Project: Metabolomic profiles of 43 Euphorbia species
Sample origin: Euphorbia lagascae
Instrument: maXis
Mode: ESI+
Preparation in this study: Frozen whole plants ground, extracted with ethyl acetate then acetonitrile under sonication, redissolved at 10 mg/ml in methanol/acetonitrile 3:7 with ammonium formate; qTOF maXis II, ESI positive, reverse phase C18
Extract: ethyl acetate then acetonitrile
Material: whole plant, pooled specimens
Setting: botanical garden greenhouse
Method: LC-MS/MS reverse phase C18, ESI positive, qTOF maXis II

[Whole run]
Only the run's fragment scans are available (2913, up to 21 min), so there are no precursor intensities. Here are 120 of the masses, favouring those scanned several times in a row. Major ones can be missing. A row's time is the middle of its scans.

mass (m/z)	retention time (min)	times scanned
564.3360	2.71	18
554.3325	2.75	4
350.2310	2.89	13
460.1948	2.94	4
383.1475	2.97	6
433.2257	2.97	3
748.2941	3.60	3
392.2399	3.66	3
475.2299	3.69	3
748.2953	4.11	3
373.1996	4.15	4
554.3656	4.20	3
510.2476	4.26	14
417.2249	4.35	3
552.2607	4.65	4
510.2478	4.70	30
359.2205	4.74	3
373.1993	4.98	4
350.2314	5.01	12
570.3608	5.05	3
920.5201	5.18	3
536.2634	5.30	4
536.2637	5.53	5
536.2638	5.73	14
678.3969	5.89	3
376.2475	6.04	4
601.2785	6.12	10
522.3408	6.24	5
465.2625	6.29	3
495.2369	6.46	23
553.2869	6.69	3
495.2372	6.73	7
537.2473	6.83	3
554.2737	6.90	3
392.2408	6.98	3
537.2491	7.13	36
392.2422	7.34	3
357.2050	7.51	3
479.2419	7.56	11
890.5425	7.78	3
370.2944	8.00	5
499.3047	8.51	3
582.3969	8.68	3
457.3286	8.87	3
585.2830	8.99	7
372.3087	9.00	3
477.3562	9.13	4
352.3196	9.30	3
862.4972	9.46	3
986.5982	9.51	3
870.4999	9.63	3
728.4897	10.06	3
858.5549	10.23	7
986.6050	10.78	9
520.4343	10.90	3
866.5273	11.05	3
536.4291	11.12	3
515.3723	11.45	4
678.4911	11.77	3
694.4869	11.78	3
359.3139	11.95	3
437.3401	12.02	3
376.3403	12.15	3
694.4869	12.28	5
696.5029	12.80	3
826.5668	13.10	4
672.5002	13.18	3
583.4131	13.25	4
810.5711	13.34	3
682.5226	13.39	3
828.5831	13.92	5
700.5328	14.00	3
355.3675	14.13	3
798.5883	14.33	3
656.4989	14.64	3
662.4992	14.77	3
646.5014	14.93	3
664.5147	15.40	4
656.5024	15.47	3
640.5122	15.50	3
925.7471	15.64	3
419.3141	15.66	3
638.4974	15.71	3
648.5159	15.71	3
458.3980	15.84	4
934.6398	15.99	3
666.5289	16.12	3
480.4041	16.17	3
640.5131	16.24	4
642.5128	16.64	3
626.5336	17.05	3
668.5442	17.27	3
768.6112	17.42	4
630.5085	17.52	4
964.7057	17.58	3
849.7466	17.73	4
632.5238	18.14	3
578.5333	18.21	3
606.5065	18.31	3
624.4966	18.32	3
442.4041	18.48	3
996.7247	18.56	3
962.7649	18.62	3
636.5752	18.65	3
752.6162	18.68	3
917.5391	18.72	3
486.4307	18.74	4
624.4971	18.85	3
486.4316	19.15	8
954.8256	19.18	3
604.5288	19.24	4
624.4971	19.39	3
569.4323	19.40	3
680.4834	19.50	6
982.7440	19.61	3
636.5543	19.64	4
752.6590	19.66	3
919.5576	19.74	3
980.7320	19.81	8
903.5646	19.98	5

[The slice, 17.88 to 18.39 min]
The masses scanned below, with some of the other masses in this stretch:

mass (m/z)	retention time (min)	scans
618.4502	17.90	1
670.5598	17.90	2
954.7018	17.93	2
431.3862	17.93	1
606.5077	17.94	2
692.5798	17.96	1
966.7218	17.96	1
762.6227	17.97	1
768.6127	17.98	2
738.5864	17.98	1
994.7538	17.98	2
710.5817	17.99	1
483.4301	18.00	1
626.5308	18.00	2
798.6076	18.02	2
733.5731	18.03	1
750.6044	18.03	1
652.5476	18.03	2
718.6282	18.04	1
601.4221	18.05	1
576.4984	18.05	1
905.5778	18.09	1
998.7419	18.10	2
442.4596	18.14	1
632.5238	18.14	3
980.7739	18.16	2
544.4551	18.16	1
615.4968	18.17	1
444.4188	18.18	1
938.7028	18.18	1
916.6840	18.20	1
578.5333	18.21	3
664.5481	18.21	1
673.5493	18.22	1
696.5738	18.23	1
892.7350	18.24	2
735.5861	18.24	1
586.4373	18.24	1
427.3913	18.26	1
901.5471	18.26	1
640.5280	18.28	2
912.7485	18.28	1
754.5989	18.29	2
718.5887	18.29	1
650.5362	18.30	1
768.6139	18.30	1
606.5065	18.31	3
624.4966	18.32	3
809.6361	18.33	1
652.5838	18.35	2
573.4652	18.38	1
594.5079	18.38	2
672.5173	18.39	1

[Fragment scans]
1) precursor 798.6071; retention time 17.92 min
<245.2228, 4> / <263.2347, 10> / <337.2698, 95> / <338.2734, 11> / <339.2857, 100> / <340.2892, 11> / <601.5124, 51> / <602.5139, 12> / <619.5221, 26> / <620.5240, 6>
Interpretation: Lipid: MGDG 18:1_18:2 (C45H80O10, [M+NH4]+). Double-bond positions are not determined.
Peak formulas, by exact mass: 263.2347 C18H31O+; 337.2698 C21H37O3+; 339.2857 C21H39O3+; 601.5124 C39H69O4+; 619.5221 C39H71O5+

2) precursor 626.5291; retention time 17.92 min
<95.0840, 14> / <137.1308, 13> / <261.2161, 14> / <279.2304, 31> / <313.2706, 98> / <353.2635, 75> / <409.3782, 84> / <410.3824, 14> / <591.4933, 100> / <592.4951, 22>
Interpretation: Low-mass fragments fit 137.1308 C10H17+, 95.0840 C7H11+.

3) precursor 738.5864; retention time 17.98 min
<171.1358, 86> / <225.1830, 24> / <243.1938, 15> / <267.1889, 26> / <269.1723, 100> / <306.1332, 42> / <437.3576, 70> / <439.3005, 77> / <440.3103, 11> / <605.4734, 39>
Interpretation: Best ion formula, uncertain: C43H80NO8+.
Peak formulas, by exact mass: 171.1358 C10H19O2+; 225.1830 C14H25O2+; 243.1938 C14H27O3+; 269.1723 C15H25O4+; 437.3576 C27H49O4+; 439.3005 C25H43O6+; 440.3103 C25H44O6+•; 605.4734 C37H65O6+

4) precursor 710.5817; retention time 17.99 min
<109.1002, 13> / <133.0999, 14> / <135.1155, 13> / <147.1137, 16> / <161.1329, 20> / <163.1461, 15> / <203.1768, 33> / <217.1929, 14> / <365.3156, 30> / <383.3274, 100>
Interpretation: Low-mass fragments fit 163.1461 C12H19+, 109.1002 C8H13+.

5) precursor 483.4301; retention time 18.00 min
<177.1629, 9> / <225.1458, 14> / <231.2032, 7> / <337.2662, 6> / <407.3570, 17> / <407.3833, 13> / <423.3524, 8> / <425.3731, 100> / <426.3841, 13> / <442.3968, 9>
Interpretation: Ranked ion formulas (unconfirmed): C32H55N2O+, score 0.27.

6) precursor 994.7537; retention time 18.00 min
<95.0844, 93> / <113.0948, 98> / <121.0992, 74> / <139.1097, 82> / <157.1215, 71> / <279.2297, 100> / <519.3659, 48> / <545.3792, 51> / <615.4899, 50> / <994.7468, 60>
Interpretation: Low-mass fragments fit 157.1215 C9H17O2+, 95.0844 C7H11+.

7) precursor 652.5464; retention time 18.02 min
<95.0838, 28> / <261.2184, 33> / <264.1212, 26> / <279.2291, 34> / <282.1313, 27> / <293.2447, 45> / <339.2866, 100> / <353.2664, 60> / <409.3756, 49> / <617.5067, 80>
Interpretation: Composition C39H74NO6+; not identified further.
Peak formulas, by exact mass: 261.2184 C18H29O+; 264.1212 C14H18NO4+; 279.2291 C18H31O2+; 282.1313 C14H20NO5+; 293.2447 C19H33O2+; 339.2866 C21H39O3+; 353.2664 C21H37O4+; 617.5067 C39H69O5+ loss of H2O + NH3

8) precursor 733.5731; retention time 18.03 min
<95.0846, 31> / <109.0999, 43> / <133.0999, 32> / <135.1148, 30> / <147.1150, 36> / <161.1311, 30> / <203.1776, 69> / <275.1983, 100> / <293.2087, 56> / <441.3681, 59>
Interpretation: Best ion formula, uncertain: C48H77O5+.
Peak formulas, by exact mass: 95.0846 C7H11+; 109.0999 C8H13+; 203.1776 C15H23+; 275.1983 C18H27O2+; 293.2087 C18H29O3+; 441.3681 C30H49O2+

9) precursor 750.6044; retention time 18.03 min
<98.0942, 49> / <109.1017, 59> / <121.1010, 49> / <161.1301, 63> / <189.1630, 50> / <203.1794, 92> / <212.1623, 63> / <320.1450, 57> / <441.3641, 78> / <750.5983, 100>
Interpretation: Unassigned.

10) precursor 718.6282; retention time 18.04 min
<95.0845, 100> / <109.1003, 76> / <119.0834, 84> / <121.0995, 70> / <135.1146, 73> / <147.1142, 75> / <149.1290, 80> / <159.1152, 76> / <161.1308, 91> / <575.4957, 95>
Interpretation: Low-mass fragments fit 159.1152 C12H15+, 109.1003 C8H13+, 95.0845 C7H11+.

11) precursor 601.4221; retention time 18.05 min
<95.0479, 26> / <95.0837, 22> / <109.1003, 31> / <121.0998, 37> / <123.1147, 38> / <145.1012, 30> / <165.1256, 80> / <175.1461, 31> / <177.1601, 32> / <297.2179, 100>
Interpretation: Composition C40H57O4+; not identified further.
Peak formulas, by exact mass: 95.0479 C6H7O+; 109.1003 C8H13+; 165.1256 C11H17O+; 175.1461 C13H19+; 297.2179 C21H29O+

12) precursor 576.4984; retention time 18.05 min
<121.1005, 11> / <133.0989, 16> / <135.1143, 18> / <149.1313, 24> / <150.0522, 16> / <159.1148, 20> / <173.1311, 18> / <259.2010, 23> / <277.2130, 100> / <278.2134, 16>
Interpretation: Best ion formula, uncertain: C36H66NO4+.
Peak formulas, by exact mass: 159.1148 C12H15+; 173.1311 C13H17+; 277.2130 C18H29O2+

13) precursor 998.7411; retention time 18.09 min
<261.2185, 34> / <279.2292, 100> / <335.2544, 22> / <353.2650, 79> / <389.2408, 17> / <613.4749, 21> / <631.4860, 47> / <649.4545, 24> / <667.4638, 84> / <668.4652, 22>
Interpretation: Not annotated.

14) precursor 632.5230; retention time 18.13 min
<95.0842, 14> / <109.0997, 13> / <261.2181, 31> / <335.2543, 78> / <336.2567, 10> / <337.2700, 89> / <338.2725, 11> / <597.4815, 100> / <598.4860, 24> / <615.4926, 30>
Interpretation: Lipid: DG 18:2_18:3 (C39H66O5, [M+NH4]+). Chain lengths come from the fragments; sn-positions and double-bond positions are open.
Peak formulas, by exact mass: 95.0842 C7H11+; 109.0997 C8H13+; 261.2181 C18H29O+; 335.2543 C21H35O3+; 337.2700 C21H37O3+; 597.4815 C39H65O4+ loss of H2O + NH3; 615.4926 C39H67O5+ loss of NH3

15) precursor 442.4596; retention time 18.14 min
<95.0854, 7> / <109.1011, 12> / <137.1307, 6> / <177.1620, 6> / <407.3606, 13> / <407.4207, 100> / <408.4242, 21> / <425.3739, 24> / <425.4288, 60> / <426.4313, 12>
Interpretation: Losses from the precursor: H2O + NH3 to 407.4207. Low-mass fragments fit 137.1307 C10H17+, 109.1011 C8H13+, 95.0854 C7H11+.

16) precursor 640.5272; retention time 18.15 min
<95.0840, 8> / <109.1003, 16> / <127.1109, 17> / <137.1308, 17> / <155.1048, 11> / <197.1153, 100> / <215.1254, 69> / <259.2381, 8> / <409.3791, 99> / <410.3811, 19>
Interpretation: Ion C41H70NO4+, likely [M+NH4]+ of C41H66O4; structure open. Class: Prenol lipids.
Peak formulas, by exact mass: 95.0840 C7H11+; 109.1003 C8H13+; 127.1109 C8H15O+; 137.1308 C10H17+; 155.1048 C9H15O2+; 197.1153 C11H17O3+; 215.1254 C11H19O4+; 409.3791 C30H49+

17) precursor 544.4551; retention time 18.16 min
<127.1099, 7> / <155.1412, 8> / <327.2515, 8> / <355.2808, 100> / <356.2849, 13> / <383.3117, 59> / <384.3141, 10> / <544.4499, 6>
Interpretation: Ion C31H62NO6+, likely [M+NH4]+ of C31H58O6; structure open. Class: Glycerolipids.
Peak formulas, by exact mass: 127.1099 C8H15O+; 155.1412 C10H19O+; 327.2515 C19H35O4+; 355.2808 C21H39O4+; 383.3117 C23H43O4+; 544.4499 C31H62NO6+ precursor

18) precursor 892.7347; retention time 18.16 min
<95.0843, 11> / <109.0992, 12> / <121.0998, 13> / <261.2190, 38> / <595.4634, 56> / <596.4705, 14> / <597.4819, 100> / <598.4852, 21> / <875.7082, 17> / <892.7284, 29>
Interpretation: Lipid: TG 54:8 (C57H94O6, [M+NH4]+).
Peak formulas, by exact mass: 95.0843 C7H11+; 261.2190 C18H29O+; 597.4819 C39H65O4+; 875.7082 C57H95O6+ loss of NH3; 892.7284 C57H98NO6+ precursor

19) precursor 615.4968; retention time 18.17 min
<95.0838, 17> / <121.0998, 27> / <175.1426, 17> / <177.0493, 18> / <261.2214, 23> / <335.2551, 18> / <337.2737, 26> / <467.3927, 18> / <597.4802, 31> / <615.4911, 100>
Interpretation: Appears at about the same time as scan 14, and together they fit one molecule, C39H66O5, as [M+NH4]+ there and [M+H]+ here. The ion is then C39H67O5+.

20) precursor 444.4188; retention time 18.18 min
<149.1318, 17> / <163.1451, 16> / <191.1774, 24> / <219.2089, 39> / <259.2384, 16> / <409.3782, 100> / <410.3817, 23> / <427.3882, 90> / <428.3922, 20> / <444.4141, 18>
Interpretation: Ion C30H54NO+, likely [M+NH4]+ of C30H50O; structure open.
Chance of each structure for C30H50O [M+NH4]+: 0.15 beta-amyrin, CC1(C)CCC2(C)CCC3(C)C(=CCC4C5(C)CCC(O)C(C)(C)C5CCC43C)C2C1; 0.04 CC(C)C1=C2CCC3(C)C(CCC4C5(C)CCC(O)C(C)(C)C5CCC43C)C2(C)CC1; 0.81 other
Peak formulas, by exact mass: 191.1774 C14H23+; 219.2089 C16H27+; 409.3782 C30H49+ loss of H2O + NH3; 427.3882 C30H51O+ loss of NH3; 444.4141 C30H54NO+ precursor

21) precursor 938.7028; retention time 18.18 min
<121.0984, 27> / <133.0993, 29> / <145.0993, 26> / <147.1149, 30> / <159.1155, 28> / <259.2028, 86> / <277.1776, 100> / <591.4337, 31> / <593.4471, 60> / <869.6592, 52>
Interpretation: Best ion formula, uncertain: C57H96NO9+.
Peak formulas, by exact mass: 145.0993 C11H13+; 159.1155 C12H15+; 259.2028 C18H27O+; 277.1776 C17H25O3+; 591.4337 C39H59O4+

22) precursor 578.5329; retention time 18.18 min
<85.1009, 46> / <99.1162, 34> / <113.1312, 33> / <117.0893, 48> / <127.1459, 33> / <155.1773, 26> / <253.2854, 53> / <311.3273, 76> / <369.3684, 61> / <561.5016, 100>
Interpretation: Ion C33H72NO6+, likely [M+NH4]+ of C33H68O6; structure open.
Chance of each structure for C33H68O6 [M+NH4]+: 0.10 CCCCCCCCCCCCCCCCCCOCC(C)OCC(C)OCC(C)OCC(C)OCC(C)O; 0.90 other
Peak formulas, by exact mass: 85.1009 C6H13+; 99.1162 C7H15+; 113.1312 C8H17+; 117.0893 C6H13O2+; 155.1773 C11H23+; 311.3273 C21H43O+; 561.5016 C33H69O6+ loss of NH3

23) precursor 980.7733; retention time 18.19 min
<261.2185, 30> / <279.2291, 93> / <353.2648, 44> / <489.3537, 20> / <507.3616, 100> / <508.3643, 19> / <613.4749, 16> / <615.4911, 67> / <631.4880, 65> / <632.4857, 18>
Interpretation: No confident match or formula.

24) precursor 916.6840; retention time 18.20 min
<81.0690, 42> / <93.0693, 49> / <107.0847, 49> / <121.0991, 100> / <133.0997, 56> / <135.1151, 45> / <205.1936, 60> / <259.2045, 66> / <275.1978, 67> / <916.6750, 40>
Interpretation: Best ion formula, uncertain: C54H94NO10+.
Peak formulas, by exact mass: 81.0690 C6H9+; 93.0693 C7H9+; 107.0847 C8H11+; 205.1936 C15H25+; 259.2045 C18H27O+; 275.1978 C18H27O2+; 916.6750 C54H94NO10+ precursor

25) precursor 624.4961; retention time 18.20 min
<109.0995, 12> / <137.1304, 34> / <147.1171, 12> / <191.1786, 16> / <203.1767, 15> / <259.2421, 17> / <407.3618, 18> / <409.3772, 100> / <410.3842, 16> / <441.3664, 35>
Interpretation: Best ion formula, uncertain: C40H66NO4+. A better scan would help confirm this. Much of the strong signal is not assigned to this ion.

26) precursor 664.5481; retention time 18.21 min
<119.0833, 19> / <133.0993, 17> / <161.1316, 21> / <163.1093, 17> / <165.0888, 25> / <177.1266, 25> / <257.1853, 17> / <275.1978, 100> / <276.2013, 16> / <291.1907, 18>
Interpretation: No annotation.

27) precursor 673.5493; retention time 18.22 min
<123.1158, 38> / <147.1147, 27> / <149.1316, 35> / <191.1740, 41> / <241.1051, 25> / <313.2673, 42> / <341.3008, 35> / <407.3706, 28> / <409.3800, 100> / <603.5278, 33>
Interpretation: Best ion formula, uncertain: C41H73N2O5+.
Peak formulas, by exact mass: 123.1158 C9H15+; 191.1740 C9H23N2O2+; 241.1051 C12H17O5+; 341.3008 C21H41O3+; 409.3800 C30H49+; 603.5278 C39H71O4+ loss of C2H2N2O

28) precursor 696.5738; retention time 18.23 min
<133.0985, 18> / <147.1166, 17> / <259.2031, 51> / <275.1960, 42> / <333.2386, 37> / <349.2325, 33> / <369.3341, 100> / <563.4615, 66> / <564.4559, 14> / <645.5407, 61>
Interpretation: Ion C41H78NO7+, likely [M+NH4]+ of C41H74O7; structure open.
Peak formulas, by exact mass: 259.2031 C18H27O+; 333.2386 C21H33O3+; 369.3341 C23H45O3+; 563.4615 C35H63O5+; 564.4559 C34H62NO5+

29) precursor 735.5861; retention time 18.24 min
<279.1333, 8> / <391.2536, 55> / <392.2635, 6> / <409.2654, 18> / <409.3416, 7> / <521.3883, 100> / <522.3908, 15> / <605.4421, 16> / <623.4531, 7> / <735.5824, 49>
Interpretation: Best ion formula, uncertain: C43H79N2O7+.
Peak formulas, by exact mass: 279.1333 C14H19N2O4+; 409.2654 C22H37N2O5+; 409.3416 C24H45N2O3+; 521.3883 C30H53N2O5+; 735.5824 C43H79N2O7+ precursor

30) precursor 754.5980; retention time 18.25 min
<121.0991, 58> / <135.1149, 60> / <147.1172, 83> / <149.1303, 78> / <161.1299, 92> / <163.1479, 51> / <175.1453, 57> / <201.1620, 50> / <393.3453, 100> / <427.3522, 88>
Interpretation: No annotation.

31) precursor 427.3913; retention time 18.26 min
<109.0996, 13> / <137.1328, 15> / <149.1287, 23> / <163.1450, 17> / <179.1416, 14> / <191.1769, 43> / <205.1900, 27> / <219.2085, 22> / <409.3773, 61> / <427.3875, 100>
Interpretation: Ion C30H51O+, likely [M+H]+ of C30H50O; structure open.
Peak formulas, by exact mass: 109.0996 C8H13+; 179.1416 C12H19O+; 191.1769 C14H23+; 219.2085 C16H27+; 409.3773 C30H49+ loss of H2O; 427.3875 C30H51O+ precursor

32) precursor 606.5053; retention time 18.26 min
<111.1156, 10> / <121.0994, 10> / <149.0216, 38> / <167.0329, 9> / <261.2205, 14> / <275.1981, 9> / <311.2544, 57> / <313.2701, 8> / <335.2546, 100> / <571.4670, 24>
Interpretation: diacylglycerol; DG 16:1_18:3; C37H64O5; [M+NH4]+.
Peak formulas, by exact mass: 111.1156 C8H15+; 149.0216 C8H5O3+; 167.0329 C8H7O4+; 261.2205 C18H29O+; 275.1981 C18H27O2+; 311.2544 C19H35O3+; 313.2701 C19H37O3+; 335.2546 C21H35O3+; 571.4670 C37H63O4+ loss of H2O + NH3

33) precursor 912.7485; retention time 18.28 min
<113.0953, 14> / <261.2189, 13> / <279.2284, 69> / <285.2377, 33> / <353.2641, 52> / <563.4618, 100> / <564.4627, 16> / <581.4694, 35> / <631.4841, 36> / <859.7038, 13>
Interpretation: Low-mass fragments fit 113.0953 C7H13O+.

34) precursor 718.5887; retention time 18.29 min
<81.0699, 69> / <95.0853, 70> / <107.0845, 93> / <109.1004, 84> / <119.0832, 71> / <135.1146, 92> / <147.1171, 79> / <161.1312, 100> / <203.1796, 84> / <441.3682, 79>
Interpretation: Low-mass fragments fit 109.1004 C8H13+, 107.0845 C8H11+, 95.0853 C7H11+, 81.0699 C6H9+.

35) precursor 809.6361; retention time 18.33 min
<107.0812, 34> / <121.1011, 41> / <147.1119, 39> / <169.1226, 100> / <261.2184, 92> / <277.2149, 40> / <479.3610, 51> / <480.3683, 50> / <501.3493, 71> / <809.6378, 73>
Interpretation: Best ion formula, uncertain: C50H85N2O6+. This ion alone may not settle the call.
Peak formulas, by exact mass: 107.0812 C3H11N2O2+; 261.2184 C18H29O+; 277.2149 C18H29O2+; 479.3610 C31H47N2O2+; 480.3683 C31H48N2O2+•; 809.6378 C50H85N2O6+ precursor

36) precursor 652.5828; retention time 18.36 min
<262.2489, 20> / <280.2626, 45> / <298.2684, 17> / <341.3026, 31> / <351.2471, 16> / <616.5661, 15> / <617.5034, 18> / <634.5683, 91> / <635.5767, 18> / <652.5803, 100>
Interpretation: Ion C40H78NO5+, likely [M+H]+ of C40H77NO5; structure open.
Peak formulas, by exact mass: 280.2626 C18H34NO+; 341.3026 C21H41O3+; 634.5683 C40H76NO4+ loss of H2O; 652.5803 C40H78NO5+ precursor

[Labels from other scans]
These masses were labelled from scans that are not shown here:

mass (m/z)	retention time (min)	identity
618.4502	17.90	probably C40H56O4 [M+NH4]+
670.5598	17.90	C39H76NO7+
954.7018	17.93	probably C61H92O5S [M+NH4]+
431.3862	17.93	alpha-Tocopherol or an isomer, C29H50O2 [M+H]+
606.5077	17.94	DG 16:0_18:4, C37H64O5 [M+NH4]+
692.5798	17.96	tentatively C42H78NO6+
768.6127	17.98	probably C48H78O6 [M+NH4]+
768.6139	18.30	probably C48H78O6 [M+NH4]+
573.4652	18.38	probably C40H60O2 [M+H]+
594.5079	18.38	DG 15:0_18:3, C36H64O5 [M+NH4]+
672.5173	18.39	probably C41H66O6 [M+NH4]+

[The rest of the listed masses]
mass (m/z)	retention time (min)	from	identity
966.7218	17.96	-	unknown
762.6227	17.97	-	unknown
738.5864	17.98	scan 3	tentatively C43H80NO8+
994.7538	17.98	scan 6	unknown
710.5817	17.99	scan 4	unknown
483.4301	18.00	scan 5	unknown
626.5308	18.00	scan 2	unknown
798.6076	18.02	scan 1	MGDG 18:1_18:2, C45H80O10 [M+NH4]+
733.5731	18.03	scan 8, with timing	probably [M+H-H2O]+ of the molecule that gives 768.6127 (C48H78O6)
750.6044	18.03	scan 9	unknown
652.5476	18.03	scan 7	C39H74NO6+
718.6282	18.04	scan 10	unknown
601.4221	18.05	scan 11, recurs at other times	C40H57O4+ (perhaps background, or a peak's tail)
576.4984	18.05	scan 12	tentatively C36H66NO4+
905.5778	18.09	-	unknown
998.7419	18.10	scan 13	unknown
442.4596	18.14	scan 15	unknown
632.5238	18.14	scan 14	DG 18:2_18:3, C39H66O5 [M+NH4]+
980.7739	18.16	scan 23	unknown
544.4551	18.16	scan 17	probably C31H58O6 [M+NH4]+
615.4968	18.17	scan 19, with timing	probably [M+H]+ of the molecule that gives 632.5238 (DG 18:2_18:3)
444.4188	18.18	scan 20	probably C30H50O [M+NH4]+
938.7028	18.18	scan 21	tentatively C57H96NO9+
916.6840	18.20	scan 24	tentatively C54H94NO10+
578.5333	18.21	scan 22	probably C33H68O6 [M+NH4]+
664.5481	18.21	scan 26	unknown
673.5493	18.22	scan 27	tentatively C41H73N2O5+
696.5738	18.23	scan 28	probably C41H74O7 [M+NH4]+
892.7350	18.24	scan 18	TG 54:8, C57H94O6 [M+NH4]+
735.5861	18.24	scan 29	tentatively C43H79N2O7+
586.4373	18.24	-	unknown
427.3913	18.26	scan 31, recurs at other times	probably C30H50O [M+H]+ (perhaps background, or a peak's tail)
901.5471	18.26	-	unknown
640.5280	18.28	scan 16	probably C41H66O4 [M+NH4]+
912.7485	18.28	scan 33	unknown
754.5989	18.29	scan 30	unknown
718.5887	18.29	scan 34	unknown
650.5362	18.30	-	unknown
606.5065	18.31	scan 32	DG 16:1_18:3, C37H64O5 [M+NH4]+
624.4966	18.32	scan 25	tentatively C40H66NO4+ (the spectrum may be mixed)
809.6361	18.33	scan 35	tentatively C50H85N2O6+
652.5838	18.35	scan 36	probably C40H77NO5 [M+H]+

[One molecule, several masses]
- At 17.98 min, 2 masses probably come from one molecule, C48H78O6: 768.6127 [M+NH4]+ and 733.5731 [M+H-H2O]+.
- At 18.14 min, 2 masses probably come from one molecule, DG 18:2_18:3 (C39H66O5): 632.5238 [M+NH4]+ and 615.4968 [M+H]+.